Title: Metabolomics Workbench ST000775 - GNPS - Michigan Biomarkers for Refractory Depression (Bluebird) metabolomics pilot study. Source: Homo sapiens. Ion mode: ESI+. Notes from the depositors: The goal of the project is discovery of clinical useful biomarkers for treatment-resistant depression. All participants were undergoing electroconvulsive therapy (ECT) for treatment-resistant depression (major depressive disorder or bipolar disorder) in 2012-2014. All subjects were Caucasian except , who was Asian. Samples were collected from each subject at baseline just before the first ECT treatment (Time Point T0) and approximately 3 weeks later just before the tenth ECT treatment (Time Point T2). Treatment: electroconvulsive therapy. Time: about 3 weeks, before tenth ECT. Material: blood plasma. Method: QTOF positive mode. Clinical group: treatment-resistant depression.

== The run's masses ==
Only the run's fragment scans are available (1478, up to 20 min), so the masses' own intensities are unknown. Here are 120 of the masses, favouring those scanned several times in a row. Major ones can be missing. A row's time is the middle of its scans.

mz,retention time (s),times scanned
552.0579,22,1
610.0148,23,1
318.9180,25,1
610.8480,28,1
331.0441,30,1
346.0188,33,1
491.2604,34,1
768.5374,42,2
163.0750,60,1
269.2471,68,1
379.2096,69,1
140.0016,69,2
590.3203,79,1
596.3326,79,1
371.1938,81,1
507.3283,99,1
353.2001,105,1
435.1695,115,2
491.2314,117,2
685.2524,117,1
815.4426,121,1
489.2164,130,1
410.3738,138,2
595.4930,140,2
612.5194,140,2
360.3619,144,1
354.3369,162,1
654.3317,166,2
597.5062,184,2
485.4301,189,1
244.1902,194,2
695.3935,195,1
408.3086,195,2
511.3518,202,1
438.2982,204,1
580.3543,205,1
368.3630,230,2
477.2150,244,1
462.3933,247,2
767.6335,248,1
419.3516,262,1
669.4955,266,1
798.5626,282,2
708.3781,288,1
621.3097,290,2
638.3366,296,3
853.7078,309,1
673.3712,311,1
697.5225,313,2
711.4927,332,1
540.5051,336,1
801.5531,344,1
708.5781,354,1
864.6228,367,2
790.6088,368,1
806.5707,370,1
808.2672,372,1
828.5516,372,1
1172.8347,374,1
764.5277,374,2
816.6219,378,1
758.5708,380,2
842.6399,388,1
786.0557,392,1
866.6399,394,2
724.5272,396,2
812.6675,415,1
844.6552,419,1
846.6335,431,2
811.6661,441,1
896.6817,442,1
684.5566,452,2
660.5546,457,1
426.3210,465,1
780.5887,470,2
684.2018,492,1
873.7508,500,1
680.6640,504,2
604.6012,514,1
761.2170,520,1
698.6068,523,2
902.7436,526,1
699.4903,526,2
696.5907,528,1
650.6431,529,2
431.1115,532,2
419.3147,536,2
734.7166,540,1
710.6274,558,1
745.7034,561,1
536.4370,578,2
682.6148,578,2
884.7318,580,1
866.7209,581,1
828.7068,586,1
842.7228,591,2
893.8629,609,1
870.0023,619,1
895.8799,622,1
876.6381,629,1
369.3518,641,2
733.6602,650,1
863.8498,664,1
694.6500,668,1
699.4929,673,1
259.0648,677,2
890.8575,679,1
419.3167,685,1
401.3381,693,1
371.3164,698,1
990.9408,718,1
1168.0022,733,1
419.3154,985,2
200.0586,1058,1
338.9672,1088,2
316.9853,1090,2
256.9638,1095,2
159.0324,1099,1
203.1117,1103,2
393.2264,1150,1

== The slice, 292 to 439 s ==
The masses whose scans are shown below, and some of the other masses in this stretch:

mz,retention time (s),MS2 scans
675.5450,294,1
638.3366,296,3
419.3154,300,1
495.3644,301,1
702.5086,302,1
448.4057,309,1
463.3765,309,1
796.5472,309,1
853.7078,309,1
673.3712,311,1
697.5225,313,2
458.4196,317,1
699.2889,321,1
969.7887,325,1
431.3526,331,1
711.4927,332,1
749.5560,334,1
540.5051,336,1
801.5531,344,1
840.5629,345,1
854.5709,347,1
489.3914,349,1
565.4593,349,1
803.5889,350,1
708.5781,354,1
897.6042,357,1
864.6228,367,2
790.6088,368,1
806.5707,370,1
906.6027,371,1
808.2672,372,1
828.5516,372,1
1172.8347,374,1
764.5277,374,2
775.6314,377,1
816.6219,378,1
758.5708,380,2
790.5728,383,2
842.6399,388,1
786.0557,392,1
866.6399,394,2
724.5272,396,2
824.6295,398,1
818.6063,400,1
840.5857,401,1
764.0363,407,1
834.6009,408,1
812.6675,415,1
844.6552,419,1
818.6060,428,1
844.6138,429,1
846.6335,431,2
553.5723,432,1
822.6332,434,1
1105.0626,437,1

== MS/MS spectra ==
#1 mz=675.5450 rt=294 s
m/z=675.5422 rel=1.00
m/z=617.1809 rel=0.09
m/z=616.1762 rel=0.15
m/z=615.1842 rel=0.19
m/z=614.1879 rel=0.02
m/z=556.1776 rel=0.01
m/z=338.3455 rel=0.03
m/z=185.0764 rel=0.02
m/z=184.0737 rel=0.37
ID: Lipid: SM 32:1;O2 (C37H75N2O6P, [M+H]+).
Annotated peaks:
  675.5422 C37H76N2O6P+ (precursor)
  184.0737 C5H15NO4P+

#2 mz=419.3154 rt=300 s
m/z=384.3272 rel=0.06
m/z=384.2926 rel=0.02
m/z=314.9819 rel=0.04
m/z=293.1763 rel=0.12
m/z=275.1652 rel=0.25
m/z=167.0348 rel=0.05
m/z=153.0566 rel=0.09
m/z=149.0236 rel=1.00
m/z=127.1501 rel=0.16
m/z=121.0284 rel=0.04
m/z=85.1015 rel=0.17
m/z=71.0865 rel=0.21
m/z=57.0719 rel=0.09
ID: Formula C26H42O4, ion [M+H]+. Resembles Bis(3,5,5-trimethylhexyl) phthalate (CC(CCOC(=O)c1ccccc1C(=O)OCCC(C)CC(C)(C)C)CC(C)(C)C) but not peak for peak; possibly an isomer.
Annotated peaks:
  293.1763 C17H25O4+
  275.1652 C17H23O3+
  167.0348 C8H7O4+
  149.0236 C8H5O3+
  85.1015 C6H13+
  71.0865 C5H11+

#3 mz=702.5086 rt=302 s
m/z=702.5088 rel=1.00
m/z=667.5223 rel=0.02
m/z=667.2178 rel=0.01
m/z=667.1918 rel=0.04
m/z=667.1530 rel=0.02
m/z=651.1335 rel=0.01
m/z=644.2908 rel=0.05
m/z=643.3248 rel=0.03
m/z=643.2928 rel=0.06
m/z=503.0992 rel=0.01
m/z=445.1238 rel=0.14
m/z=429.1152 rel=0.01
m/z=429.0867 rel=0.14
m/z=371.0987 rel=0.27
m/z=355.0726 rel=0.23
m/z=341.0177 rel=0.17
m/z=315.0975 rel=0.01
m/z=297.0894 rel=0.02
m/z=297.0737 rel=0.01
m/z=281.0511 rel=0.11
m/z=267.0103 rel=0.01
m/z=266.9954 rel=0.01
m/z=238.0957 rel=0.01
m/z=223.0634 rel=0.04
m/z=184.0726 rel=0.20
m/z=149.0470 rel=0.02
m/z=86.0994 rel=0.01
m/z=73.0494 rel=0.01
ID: Lipid: PC 30:2 (C38H72NO8P, [M+H]+). Sum composition; the individual chains are not resolved.
Annotated peaks:
  702.5088 C38H73NO8P+ (precursor)
  297.0894 C14H18O5P+
  297.0737 C10H18O8P+
  223.0634 C14H9NO2+•
  184.0726 C5H15NO4P+

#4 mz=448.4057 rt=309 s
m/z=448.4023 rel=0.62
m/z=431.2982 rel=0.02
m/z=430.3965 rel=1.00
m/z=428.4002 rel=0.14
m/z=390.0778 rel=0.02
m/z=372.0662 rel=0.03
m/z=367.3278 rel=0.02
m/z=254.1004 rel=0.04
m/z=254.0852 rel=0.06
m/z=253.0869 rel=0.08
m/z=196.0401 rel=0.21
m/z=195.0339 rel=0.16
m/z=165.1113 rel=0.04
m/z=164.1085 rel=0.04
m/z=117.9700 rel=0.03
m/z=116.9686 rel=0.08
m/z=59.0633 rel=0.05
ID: Losses from the precursor: H2O to 430.3965, HF to 428.4002. Formula: undetermined. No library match.

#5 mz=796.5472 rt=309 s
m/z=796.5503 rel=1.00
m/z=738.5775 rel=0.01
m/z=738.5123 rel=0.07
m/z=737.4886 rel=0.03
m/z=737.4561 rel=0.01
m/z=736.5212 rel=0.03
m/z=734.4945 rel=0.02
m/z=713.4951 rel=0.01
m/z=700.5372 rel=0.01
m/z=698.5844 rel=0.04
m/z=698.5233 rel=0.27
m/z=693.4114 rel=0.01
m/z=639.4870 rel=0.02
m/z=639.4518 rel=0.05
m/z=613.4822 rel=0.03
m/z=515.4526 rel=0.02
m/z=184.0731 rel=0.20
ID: Tentative composition C44H79NO9P+.

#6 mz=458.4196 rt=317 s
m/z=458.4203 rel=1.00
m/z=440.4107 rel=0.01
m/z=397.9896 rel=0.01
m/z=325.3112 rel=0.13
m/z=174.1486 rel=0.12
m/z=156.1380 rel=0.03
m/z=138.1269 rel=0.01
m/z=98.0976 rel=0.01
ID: Ion C27H56NO4+, likely [M+H]+ of C27H55NO4; structure open. Confidence 0.94. Class: Fatty Acyls.
Annotated peaks:
  458.4203 C27H56NO4+ (precursor)
  440.4107 C27H54NO3+ (H2O lost)
  325.3112 C21H41O2+
  174.1486 C9H20NO2+
  156.1380 C9H18NO+
  98.0976 C6H12N+
Structure candidates for C27H55NO4 [M+H]+, most likely first:
  CCCCCCCCCCCCCCCCCC(=O)OC(C)CN(CC(C)O)CC(C)O (in silico), p=10%
  other, p=90%

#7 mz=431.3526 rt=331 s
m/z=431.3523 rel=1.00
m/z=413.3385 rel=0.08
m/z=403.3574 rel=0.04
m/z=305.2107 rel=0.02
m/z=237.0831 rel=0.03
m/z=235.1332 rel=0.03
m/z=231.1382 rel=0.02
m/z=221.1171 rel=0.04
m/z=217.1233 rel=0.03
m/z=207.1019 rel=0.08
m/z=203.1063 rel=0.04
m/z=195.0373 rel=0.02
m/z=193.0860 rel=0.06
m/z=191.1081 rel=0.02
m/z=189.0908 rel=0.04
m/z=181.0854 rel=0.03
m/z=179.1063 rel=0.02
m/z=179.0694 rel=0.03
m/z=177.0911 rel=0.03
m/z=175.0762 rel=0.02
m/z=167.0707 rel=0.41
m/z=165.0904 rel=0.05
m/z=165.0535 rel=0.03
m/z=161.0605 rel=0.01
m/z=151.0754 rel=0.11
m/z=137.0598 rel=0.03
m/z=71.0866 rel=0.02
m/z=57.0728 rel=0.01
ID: The ion is C28H47O3+. Confidence 0.99.
Annotated peaks:
  431.3523 C28H47O3+ (precursor)
  403.3574 C27H47O2+ (CO lost)
  235.1332 C14H19O3+
  221.1171 C13H17O3+
  217.1233 C14H17O2+
  207.1019 C12H15O3+
  203.1063 C13H15O2+
  193.0860 C11H13O3+
  191.1081 C12H15O2+
  189.0908 C12H13O2+
  181.0854 C10H13O3+
  179.1063 C11H15O2+
  179.0694 C10H11O3+
  177.0911 C11H13O2+
  175.0762 C11H11O2+
  167.0707 C9H11O3+
  165.0904 C10H13O2+
  151.0754 C9H11O2+
  137.0598 C8H9O2+
  71.0866 C5H11+

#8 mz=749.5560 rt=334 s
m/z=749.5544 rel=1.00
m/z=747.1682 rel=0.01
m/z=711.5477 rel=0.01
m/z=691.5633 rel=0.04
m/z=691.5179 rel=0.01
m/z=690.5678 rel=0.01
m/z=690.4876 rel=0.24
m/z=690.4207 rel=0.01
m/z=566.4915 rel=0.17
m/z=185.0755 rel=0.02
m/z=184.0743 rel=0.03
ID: Ion C41H79N2NaO6P+, likely [M+Na]+ of C41H79N2O6P; structure open. Confidence 0.99.
Annotated peaks:
  749.5544 C41H79N2NaO6P+ (precursor)
  690.4876 C38H70NNaO6P+ (C3H9N lost)

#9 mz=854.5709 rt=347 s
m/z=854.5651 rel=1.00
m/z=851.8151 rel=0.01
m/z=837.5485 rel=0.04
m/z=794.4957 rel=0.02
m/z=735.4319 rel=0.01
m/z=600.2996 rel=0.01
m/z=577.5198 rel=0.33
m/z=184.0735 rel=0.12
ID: Formula only (level 4): ion C43H85NO13P+; adduct uncertain.
Annotated peaks:
  837.5485 C43H82O13P+ (NH3 lost)
  577.5198 C37H69O4+
  184.0735 C5H15NO4P+

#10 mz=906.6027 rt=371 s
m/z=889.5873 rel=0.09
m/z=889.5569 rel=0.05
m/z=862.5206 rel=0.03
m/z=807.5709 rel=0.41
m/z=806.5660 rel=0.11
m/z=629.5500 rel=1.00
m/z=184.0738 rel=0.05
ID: The ion is C47H89NO13P+. Confidence 1.00.
Annotated peaks:
  889.5873 C47H86O13P+ (NH3 lost)
  629.5500 C41H73O4+
  184.0738 C5H15NO4P+

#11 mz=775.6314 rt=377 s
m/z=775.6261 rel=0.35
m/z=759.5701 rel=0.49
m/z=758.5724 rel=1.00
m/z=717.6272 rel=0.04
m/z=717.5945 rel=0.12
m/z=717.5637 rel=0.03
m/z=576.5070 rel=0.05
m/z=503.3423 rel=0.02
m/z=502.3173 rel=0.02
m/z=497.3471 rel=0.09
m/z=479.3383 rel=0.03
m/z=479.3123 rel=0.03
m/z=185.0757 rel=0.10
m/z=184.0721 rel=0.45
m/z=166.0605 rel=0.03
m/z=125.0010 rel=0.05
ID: Tentative composition C43H88N2O7P+. Much of the strong signal is not assigned to this ion.

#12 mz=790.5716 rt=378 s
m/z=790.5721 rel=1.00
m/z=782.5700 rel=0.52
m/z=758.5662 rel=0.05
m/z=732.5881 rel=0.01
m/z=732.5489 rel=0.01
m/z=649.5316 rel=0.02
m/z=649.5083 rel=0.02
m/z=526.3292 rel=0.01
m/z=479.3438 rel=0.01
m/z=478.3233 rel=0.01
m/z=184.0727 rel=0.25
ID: Tentative composition C46H81NO7P+.

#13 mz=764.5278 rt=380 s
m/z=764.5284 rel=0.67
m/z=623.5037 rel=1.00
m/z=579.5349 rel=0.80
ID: The ion is C43H75NO8P+. Confidence 0.98. Class: Glycerophospholipids.
Annotated peaks:
  764.5284 C43H75NO8P+ (precursor)
  623.5037 C41H67O4+
  579.5349 C37H71O4+

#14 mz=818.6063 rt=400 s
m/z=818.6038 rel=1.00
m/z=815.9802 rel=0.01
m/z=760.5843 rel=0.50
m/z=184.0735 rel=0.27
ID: Lipid: PC O-40:7 (C48H84NO7P, [M+H]+).
Annotated peaks:
  818.6038 C48H85NO7P+ (precursor)
  184.0735 C5H15NO4P+

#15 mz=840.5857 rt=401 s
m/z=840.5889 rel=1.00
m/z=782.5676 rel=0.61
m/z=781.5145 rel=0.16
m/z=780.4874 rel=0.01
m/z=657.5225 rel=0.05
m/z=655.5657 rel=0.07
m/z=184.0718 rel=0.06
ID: Comes out with scan 14, and together they fit one molecule, C48H84NO7P, as [M+H]+ there and [M+Na]+ here. Likely the lipid PC O-40:7 (C48H84NO7P, [M+Na]+). Confidence 0.80.
Annotated peaks:
  840.5889 C48H84NNaO7P+ (precursor)
  782.5676 C48H79O6P+•
  781.5145 C45H75NaO7P+ (C3H9N lost)

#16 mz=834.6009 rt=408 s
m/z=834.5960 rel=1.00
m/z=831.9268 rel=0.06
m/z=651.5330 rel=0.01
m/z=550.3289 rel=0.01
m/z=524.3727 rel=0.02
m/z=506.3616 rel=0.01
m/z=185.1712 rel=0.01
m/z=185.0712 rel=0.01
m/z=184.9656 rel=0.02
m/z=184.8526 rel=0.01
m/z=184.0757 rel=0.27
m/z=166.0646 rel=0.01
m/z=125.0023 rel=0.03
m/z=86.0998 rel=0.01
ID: Likely the lipid PC 40:6 (C48H84NO8P, [M+H]+). Confidence 0.88.
Annotated peaks:
  834.5960 C48H85NO8P+ (precursor)
  184.0757 C12H10NO+

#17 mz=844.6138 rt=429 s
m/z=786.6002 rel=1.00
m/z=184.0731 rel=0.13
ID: Tentative composition C48H88NNaO7P+. This ion alone may not settle the call. Much of the strong signal is not assigned to this ion.

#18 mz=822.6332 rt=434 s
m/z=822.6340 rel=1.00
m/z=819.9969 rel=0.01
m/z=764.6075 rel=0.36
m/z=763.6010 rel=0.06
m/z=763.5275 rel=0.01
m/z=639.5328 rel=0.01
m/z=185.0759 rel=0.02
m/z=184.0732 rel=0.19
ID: Lipid: PC O-40:5 (C48H88NO7P, [M+H]+).
Annotated peaks:
  822.6340 C48H89NO7P+ (precursor)
  764.6075 C46H85O6P+•
  763.6010 C46H84O6P+ (C2H5NO lost)
  184.0732 C5H15NO4P+

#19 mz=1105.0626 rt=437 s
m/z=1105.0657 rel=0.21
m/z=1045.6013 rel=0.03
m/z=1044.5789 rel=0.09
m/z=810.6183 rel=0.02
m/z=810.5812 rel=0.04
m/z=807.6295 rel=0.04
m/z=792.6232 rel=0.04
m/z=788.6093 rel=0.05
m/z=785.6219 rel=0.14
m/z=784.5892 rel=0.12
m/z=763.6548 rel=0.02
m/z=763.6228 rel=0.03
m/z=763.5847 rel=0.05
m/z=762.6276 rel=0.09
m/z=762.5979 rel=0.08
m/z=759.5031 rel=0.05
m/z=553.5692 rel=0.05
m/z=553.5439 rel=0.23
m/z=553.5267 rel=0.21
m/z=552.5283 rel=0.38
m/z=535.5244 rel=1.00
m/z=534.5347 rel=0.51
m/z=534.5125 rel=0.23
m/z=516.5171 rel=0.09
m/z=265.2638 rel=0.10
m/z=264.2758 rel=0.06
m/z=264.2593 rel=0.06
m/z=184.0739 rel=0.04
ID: Tentative composition C70H139N2O6+. What was isolated is the M+1 isotope of that ion.

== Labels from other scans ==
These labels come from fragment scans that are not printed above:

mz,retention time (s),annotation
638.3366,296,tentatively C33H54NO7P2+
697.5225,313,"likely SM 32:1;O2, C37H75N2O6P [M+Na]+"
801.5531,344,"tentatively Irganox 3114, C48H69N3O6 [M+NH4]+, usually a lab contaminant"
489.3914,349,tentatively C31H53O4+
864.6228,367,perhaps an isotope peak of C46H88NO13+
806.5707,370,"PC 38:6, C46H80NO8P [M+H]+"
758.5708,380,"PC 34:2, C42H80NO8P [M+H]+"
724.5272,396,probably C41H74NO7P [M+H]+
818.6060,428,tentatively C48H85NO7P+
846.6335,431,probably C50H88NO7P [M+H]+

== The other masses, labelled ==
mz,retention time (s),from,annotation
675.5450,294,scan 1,"SM 32:1;O2, C37H75N2O6P [M+H]+"
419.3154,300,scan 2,"tentatively Bis(3,5,5-trimethylhexyl) phthalate or an isomer, C26H42O4 [M+H]+, usually a lab contaminant"
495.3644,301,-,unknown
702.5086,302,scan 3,"PC 30:2, C38H72NO8P [M+H]+"
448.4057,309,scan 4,unknown
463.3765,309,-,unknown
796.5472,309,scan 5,tentatively C44H79NO9P+
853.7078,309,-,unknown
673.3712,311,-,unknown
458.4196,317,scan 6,probably C27H55NO4 [M+H]+
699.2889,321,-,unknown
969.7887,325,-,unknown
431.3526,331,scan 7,C28H47O3+
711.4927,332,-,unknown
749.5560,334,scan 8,probably C41H79N2O6P [M+Na]+
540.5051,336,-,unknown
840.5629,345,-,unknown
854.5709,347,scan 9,C43H85NO13P+
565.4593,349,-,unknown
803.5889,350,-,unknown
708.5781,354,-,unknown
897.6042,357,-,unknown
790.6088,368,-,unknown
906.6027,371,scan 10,C47H89NO13P+
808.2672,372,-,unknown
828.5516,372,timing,probably [M+Na]+ of the molecule that gives 806.5707 (PC 38:6)
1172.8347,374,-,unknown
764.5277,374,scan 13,C43H75NO8P+
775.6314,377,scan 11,tentatively C43H88N2O7P+ (the spectrum may be mixed)
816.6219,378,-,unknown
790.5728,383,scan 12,tentatively C46H81NO7P+
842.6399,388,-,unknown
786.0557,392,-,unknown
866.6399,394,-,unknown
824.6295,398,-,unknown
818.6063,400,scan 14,"PC O-40:7, C48H84NO7P [M+H]+"
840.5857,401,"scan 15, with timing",probably [M+Na]+ of the molecule that gives 818.6063 (PC O-40:7)
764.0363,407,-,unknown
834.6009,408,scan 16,"likely PC 40:6, C48H84NO8P [M+H]+"
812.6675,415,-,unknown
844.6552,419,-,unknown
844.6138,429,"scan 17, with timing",probably [M+Na]+ of the molecule that gives 822.6332 (PC O-40:5)
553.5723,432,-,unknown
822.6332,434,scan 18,"PC O-40:5, C48H88NO7P [M+H]+"
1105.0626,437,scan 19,perhaps an isotope peak of C70H139N2O6+

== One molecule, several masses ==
- At 370 s, 2 masses probably come from one molecule, PC 38:6 (C46H80NO8P): 806.5707 [M+H]+ and 828.5516 [M+Na]+.
- At 400 s, 2 masses probably come from one molecule, PC O-40:7 (C48H84NO7P): 818.6063 [M+H]+ and 840.5857 [M+Na]+.
- At 434 s, 2 masses probably come from one molecule, PC O-40:5 (C48H88NO7P): 822.6332 [M+H]+ and 844.6138 [M+Na]+.